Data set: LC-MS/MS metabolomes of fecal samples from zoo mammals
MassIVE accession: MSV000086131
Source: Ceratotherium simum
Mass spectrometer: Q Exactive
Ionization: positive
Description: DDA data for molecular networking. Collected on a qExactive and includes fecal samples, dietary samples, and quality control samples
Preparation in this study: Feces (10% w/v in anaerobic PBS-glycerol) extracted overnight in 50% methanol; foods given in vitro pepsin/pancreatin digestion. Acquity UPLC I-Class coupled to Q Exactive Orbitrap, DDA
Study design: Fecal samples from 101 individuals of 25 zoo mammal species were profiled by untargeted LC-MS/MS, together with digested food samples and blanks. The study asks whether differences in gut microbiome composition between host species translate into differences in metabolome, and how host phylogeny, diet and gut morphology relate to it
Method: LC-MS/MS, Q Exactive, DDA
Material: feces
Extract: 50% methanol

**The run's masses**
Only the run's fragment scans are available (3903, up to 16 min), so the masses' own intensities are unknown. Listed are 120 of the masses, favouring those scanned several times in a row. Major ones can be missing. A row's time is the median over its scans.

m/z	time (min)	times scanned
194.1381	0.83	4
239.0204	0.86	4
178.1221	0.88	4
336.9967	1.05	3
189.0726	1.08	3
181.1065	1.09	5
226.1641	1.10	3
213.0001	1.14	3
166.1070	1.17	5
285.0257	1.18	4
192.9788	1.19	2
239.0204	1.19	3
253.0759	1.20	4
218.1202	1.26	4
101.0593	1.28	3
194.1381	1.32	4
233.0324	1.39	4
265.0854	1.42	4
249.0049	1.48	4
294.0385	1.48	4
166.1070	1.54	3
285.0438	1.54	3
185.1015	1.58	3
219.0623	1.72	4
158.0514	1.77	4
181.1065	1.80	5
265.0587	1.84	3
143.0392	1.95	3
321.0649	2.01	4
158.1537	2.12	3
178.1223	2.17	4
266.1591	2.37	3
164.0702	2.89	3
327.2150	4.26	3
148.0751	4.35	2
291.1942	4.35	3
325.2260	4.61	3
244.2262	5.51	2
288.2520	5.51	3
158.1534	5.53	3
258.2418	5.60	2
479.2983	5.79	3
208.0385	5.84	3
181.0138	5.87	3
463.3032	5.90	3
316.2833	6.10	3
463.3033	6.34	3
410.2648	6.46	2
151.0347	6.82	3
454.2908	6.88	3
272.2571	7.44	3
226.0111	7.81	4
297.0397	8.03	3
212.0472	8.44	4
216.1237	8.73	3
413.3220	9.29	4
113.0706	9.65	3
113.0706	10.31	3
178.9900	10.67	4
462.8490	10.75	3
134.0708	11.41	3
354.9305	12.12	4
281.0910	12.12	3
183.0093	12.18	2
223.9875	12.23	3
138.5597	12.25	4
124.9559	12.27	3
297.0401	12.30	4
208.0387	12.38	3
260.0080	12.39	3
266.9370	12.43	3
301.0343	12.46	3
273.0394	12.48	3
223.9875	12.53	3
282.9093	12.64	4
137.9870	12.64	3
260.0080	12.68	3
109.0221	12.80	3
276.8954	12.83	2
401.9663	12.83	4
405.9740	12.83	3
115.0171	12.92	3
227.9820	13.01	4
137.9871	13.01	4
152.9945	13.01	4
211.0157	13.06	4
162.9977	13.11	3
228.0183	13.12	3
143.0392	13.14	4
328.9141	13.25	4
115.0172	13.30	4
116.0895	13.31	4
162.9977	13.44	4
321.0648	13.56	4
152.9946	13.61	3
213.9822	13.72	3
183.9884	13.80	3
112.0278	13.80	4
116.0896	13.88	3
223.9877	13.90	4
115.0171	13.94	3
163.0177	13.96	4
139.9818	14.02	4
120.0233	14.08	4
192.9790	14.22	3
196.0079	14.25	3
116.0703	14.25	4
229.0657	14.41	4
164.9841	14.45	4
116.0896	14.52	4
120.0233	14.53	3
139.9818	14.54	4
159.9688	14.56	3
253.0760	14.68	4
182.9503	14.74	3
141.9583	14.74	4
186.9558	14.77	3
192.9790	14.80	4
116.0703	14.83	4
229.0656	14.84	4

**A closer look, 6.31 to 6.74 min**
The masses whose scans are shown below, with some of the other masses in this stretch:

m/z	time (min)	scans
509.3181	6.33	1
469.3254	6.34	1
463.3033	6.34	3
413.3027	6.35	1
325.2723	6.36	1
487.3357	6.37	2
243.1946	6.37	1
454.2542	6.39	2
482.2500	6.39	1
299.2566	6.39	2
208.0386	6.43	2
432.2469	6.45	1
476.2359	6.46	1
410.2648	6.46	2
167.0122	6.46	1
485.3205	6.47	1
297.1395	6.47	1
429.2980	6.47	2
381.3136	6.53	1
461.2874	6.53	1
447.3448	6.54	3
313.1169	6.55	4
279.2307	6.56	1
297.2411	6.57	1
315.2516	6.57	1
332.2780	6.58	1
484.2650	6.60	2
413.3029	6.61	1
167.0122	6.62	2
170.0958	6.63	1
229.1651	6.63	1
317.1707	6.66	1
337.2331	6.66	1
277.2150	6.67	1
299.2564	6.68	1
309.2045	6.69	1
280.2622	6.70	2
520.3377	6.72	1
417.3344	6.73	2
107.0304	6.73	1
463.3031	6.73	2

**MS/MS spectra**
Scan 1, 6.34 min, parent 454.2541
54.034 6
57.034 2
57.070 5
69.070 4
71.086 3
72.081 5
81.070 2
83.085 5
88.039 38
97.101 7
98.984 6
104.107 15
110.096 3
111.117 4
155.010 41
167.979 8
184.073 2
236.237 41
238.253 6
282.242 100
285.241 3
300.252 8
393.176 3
A weak lead: LPS O-14:1, C20H40NO8P, [M+H]+. (p = 0.80).
Peaks:
  300.252 C17H34NO3+
  282.242 C17H32NO2+
  238.253 C16H32N+
  236.237 C16H30N+
  155.010 C3H8O5P+
  111.117 C8H15+
  104.107 C5H14NO+
  98.984 H4O4P+
  97.101 C7H13+
  88.039 C3H6NO2+
  83.085 C6H11+
  72.081 C4H10N+
  69.070 C5H9+
  57.070 C4H9+
  54.034 C3H4N+

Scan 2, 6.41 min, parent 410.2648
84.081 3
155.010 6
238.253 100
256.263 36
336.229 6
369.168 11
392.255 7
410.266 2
Lipid LPE O-14:1 (C19H40NO6P, [M+H]+); chains and positions are not fixed. (p = 0.93).
Peaks:
  410.266 precursor
  392.255 C19H39NO5P+
  336.229 C16H35NO4P+
  256.263 C16H34NO+
  238.253 C16H32N+
  155.010 C3H8O5P+

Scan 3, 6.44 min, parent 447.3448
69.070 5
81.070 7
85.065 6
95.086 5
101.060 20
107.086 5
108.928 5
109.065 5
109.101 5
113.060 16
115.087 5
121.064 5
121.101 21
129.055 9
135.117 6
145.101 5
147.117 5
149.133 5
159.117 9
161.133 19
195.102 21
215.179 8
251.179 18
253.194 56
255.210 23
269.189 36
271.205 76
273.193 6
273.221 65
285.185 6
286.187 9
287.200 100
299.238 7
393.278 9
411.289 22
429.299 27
Composition C28H47O4+; not identified further. A better scan would help confirm this. (p = 0.92).
Peaks:
  299.238 C21H31O+
  287.200 C19H27O2+
  273.221 C19H29O+
  271.205 C19H27O+
  255.210 C19H27+
  215.179 C16H23+
  195.102 C11H15O3+
  161.133 C12H17+
  159.117 C12H15+
  149.133 C11H17+
  147.117 C11H15+
  145.101 C11H13+
  135.117 C10H15+
  129.055 C6H9O3+
  121.101 C9H13+
  121.064 C8H9O+
  113.060 C6H9O2+
  109.101 C8H13+
  109.065 C7H9O+
  107.086 C8H11+
  101.060 C5H9O2+
  95.086 C7H11+
  85.065 C5H9O+
  81.070 C6H9+
  69.070 C5H9+

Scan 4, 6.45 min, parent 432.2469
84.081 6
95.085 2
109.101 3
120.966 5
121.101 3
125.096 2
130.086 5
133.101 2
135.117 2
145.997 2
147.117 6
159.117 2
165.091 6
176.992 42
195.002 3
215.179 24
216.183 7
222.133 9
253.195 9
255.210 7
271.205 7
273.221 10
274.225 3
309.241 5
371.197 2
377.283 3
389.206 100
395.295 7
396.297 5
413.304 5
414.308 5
Comes out with scan 2, and the two masses fit one molecule, C19H40NO6P, as [M+H]+ there and [M+Na]+ here. A weak lead: LPE O-14:1, C19H40NO6P, [M+Na]+. (p = 0.59).
Peaks:
  389.206 C17H35NaO6P+
  309.241 C17H34NaO3+
  215.179 C16H23+
  176.992 C3H7NaO5P+
  165.091 C10H13O2+
  147.117 C11H15+
  130.086 C6H12NO2+
  84.081 C5H10N+

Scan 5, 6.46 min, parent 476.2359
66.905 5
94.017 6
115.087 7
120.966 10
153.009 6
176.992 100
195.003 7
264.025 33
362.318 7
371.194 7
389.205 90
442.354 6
Elutes with scan 1, and together they fit one molecule, C20H40NO8P, as [M+H]+ there and [M+Na]+ here. A weak lead: LPS O-14:1, C20H40NO8P, [M+Na]+. This ion alone may not settle the call. (p = 0.76).
Peaks:
  264.025 C6H12NNaO7P+
  195.003 C3H9NaO6P+
  176.992 C3H7NaO5P+

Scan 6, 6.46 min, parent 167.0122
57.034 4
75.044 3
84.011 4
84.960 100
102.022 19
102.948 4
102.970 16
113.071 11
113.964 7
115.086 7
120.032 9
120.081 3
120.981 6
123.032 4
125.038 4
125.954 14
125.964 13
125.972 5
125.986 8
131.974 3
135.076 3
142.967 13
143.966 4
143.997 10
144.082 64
Reads as calcium adduct ion (CaC5H7N2O2+). (p = 0.60)

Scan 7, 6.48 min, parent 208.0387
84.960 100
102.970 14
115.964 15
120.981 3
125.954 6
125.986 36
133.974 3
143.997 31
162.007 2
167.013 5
Reads as calcium adduct ion (CaC7H10N3O2+). (p = 0.80)

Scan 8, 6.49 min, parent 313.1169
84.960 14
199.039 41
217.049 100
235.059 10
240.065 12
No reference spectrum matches. Candidate ion formulas, none certain: C17H17N2O4+ 0.87. Top candidate: [M+H]+ of C17H16N2O4. If C17H17N2O4+: fragments: 240.065 C14H10NO3+, 217.049 C12H9O4+, 199.039 C12H7O3+.

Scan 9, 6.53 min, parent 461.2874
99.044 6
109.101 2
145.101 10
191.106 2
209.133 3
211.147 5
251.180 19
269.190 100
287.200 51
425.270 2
Ion C27H41O6+, likely [M+H]+ of C27H40O6; structure open. (p = 0.85). Class: Steroids and steroid derivatives.
Peaks:
  287.200 C19H27O2+
  269.190 C19H25O+
  251.180 C19H23+
  145.101 C11H13+
  99.044 C5H7O2+

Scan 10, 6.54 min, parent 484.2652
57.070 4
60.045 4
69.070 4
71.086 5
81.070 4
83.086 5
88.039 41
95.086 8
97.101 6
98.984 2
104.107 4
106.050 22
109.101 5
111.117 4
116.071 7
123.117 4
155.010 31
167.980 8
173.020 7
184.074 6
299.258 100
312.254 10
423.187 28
A weak lead: LPS 15:0, C21H42NO9P, [M+H]+. (p = 0.63).
Peaks:
  299.258 C18H35O3+
  184.074 C5H15NO4P+
  173.020 C3H10O6P+
  155.010 C3H8O5P+
  116.071 C5H10NO2+
  111.117 C8H15+
  109.101 C8H13+
  106.050 C3H8NO3+
  104.107 C5H14NO+
  97.101 C7H13+
  95.086 C7H11+
  88.039 C3H6NO2+
  83.086 C6H11+
  81.070 C6H9+
  71.086 C5H11+
  69.070 C5H9+
  60.045 C2H6NO+
  57.070 C4H9+

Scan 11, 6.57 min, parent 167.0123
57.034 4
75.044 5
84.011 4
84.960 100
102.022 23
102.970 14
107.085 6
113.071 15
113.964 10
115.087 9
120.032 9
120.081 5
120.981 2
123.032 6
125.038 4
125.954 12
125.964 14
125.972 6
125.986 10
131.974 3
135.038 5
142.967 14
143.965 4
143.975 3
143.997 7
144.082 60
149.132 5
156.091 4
Reads as calcium adduct ion (CaC5H7N2O2+). (p = 0.60)

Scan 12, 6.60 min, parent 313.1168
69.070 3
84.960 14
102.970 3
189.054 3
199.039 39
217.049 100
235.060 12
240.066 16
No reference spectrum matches. Candidate ion formulas, none certain: C17H17N2O4+ 0.83. Top candidate: [M+H]+ of C17H16N2O4. If C17H17N2O4+: fragment formulas: 240.066 C14H10NO3+, 217.049 C12H9O4+, 199.039 C12H7O3+.

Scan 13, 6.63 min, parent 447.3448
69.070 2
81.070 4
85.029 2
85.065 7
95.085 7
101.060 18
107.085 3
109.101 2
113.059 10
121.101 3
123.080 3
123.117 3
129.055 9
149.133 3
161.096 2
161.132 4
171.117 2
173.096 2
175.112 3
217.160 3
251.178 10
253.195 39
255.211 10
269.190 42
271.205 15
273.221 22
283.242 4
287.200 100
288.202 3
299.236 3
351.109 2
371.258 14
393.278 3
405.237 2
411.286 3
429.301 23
Composition C28H47O4+; not identified further. A better scan would help confirm this. (p = 0.93).
Peaks:
  287.200 C19H27O2+
  283.242 C21H31+
  273.221 C19H29O+
  271.205 C19H27O+
  255.211 C19H27+
  161.132 C12H17+
  129.055 C6H9O3+
  113.059 C6H9O2+
  101.060 C5H9O2+
  95.085 C7H11+
  85.065 C5H9O+

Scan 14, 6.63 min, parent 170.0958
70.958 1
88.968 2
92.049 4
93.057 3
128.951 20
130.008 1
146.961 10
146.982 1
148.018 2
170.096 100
Composition C12H12N+; not identified further.

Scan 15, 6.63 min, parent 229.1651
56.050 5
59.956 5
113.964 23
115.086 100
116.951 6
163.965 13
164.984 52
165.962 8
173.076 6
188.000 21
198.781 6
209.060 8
Composition C10H21N4O2+; not identified further.

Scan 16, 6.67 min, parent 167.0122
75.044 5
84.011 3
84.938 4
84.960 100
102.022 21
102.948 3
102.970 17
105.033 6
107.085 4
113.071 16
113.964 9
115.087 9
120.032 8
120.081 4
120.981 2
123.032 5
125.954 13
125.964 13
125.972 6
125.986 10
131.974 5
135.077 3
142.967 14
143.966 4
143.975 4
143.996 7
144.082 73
Reads as calcium adduct ion (CaC5H7N2O2+). (p = 0.60)

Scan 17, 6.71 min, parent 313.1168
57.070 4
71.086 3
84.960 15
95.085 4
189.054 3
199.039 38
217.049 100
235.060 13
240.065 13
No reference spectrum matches. Candidate ion formulas, none certain: C17H17N2O4+ 0.77. Top candidate: [M+H]+ of C17H16N2O4. If C17H17N2O4+: peaks explained: 240.065 C14H10NO3+, 217.049 C12H9O4+, 199.039 C12H7O3+, 95.085 C7H11+, 57.070 C4H9+.

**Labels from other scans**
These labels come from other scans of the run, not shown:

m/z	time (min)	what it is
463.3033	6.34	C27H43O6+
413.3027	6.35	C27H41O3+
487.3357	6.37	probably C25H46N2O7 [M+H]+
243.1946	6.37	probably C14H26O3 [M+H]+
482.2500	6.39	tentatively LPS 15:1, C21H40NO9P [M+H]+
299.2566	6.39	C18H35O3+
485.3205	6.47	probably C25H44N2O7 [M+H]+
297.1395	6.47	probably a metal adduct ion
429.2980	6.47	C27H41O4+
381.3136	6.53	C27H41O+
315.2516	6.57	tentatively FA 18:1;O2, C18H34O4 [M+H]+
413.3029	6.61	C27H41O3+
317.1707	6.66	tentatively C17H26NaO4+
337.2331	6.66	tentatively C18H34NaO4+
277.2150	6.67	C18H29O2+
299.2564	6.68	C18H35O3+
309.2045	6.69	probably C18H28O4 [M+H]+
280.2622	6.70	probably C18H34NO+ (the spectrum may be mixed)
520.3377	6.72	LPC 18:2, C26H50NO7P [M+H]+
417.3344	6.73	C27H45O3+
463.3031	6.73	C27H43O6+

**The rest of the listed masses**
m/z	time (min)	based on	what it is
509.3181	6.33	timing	probably [M+Na]+ of the molecule that gives 487.3357 (C25H46N2O7)
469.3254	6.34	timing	probably [M+H-H2O]+ of the molecule that gives 487.3357 (C25H46N2O7)
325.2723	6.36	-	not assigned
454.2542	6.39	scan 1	tentatively LPS O-14:1, C20H40NO8P [M+H]+
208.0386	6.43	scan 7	probably a calcium adduct ion
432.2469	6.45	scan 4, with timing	probably [M+Na]+ of the molecule that gives 410.2648 (LPE O-14:1)
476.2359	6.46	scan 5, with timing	probably [M+Na]+ of the molecule that gives 454.2542 (tentatively LPS O-14:1)
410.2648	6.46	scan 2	LPE O-14:1, C19H40NO6P [M+H]+
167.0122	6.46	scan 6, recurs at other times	probably a calcium adduct ion (perhaps background, or a peak's tail)
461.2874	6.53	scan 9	probably C27H40O6 [M+H]+
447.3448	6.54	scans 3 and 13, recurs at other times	probably C28H47O4+ (perhaps background, or a peak's tail)
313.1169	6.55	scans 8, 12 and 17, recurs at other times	not assigned (perhaps background, or a peak's tail)
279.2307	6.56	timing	probably [M+H-2H2O]+ of the molecule that gives 315.2516 (tentatively FA 18:1;O2)
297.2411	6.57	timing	probably [M+H-H2O]+ of the molecule that gives 315.2516 (tentatively FA 18:1;O2)
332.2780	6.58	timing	probably [M+NH4]+ of the molecule that gives 315.2516 (tentatively FA 18:1;O2)
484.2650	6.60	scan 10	tentatively LPS 15:0, C21H42NO9P [M+H]+
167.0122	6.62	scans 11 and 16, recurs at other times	probably a calcium adduct ion (perhaps background, or a peak's tail)
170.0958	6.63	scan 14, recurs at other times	probably C12H12N+ (perhaps background, or a peak's tail)
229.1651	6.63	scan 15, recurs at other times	probably C10H21N4O2+ (perhaps background, or a peak's tail)
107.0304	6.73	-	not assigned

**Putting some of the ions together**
- At 6.37 min, 3 masses probably come from one molecule, C25H46N2O7: 487.3357 [M+H]+, 509.3181 [M+Na]+ and 469.3254 [M+H-H2O]+.
- At 6.39 min, 2 masses probably come from one molecule, tentatively LPS O-14:1 (C20H40NO8P): 454.2542 [M+H]+ and 476.2359 [M+Na]+.
- At 6.46 min, 2 masses probably come from one molecule, LPE O-14:1 (C19H40NO6P): 410.2648 [M+H]+ and 432.2469 [M+Na]+.
- At 6.57 min, 4 masses probably come from one molecule, tentatively FA 18:1;O2 (C18H34O4): 315.2516 [M+H]+, 332.2780 [M+NH4]+, 297.2411 [M+H-H2O]+ and 279.2307 [M+H-2H2O]+.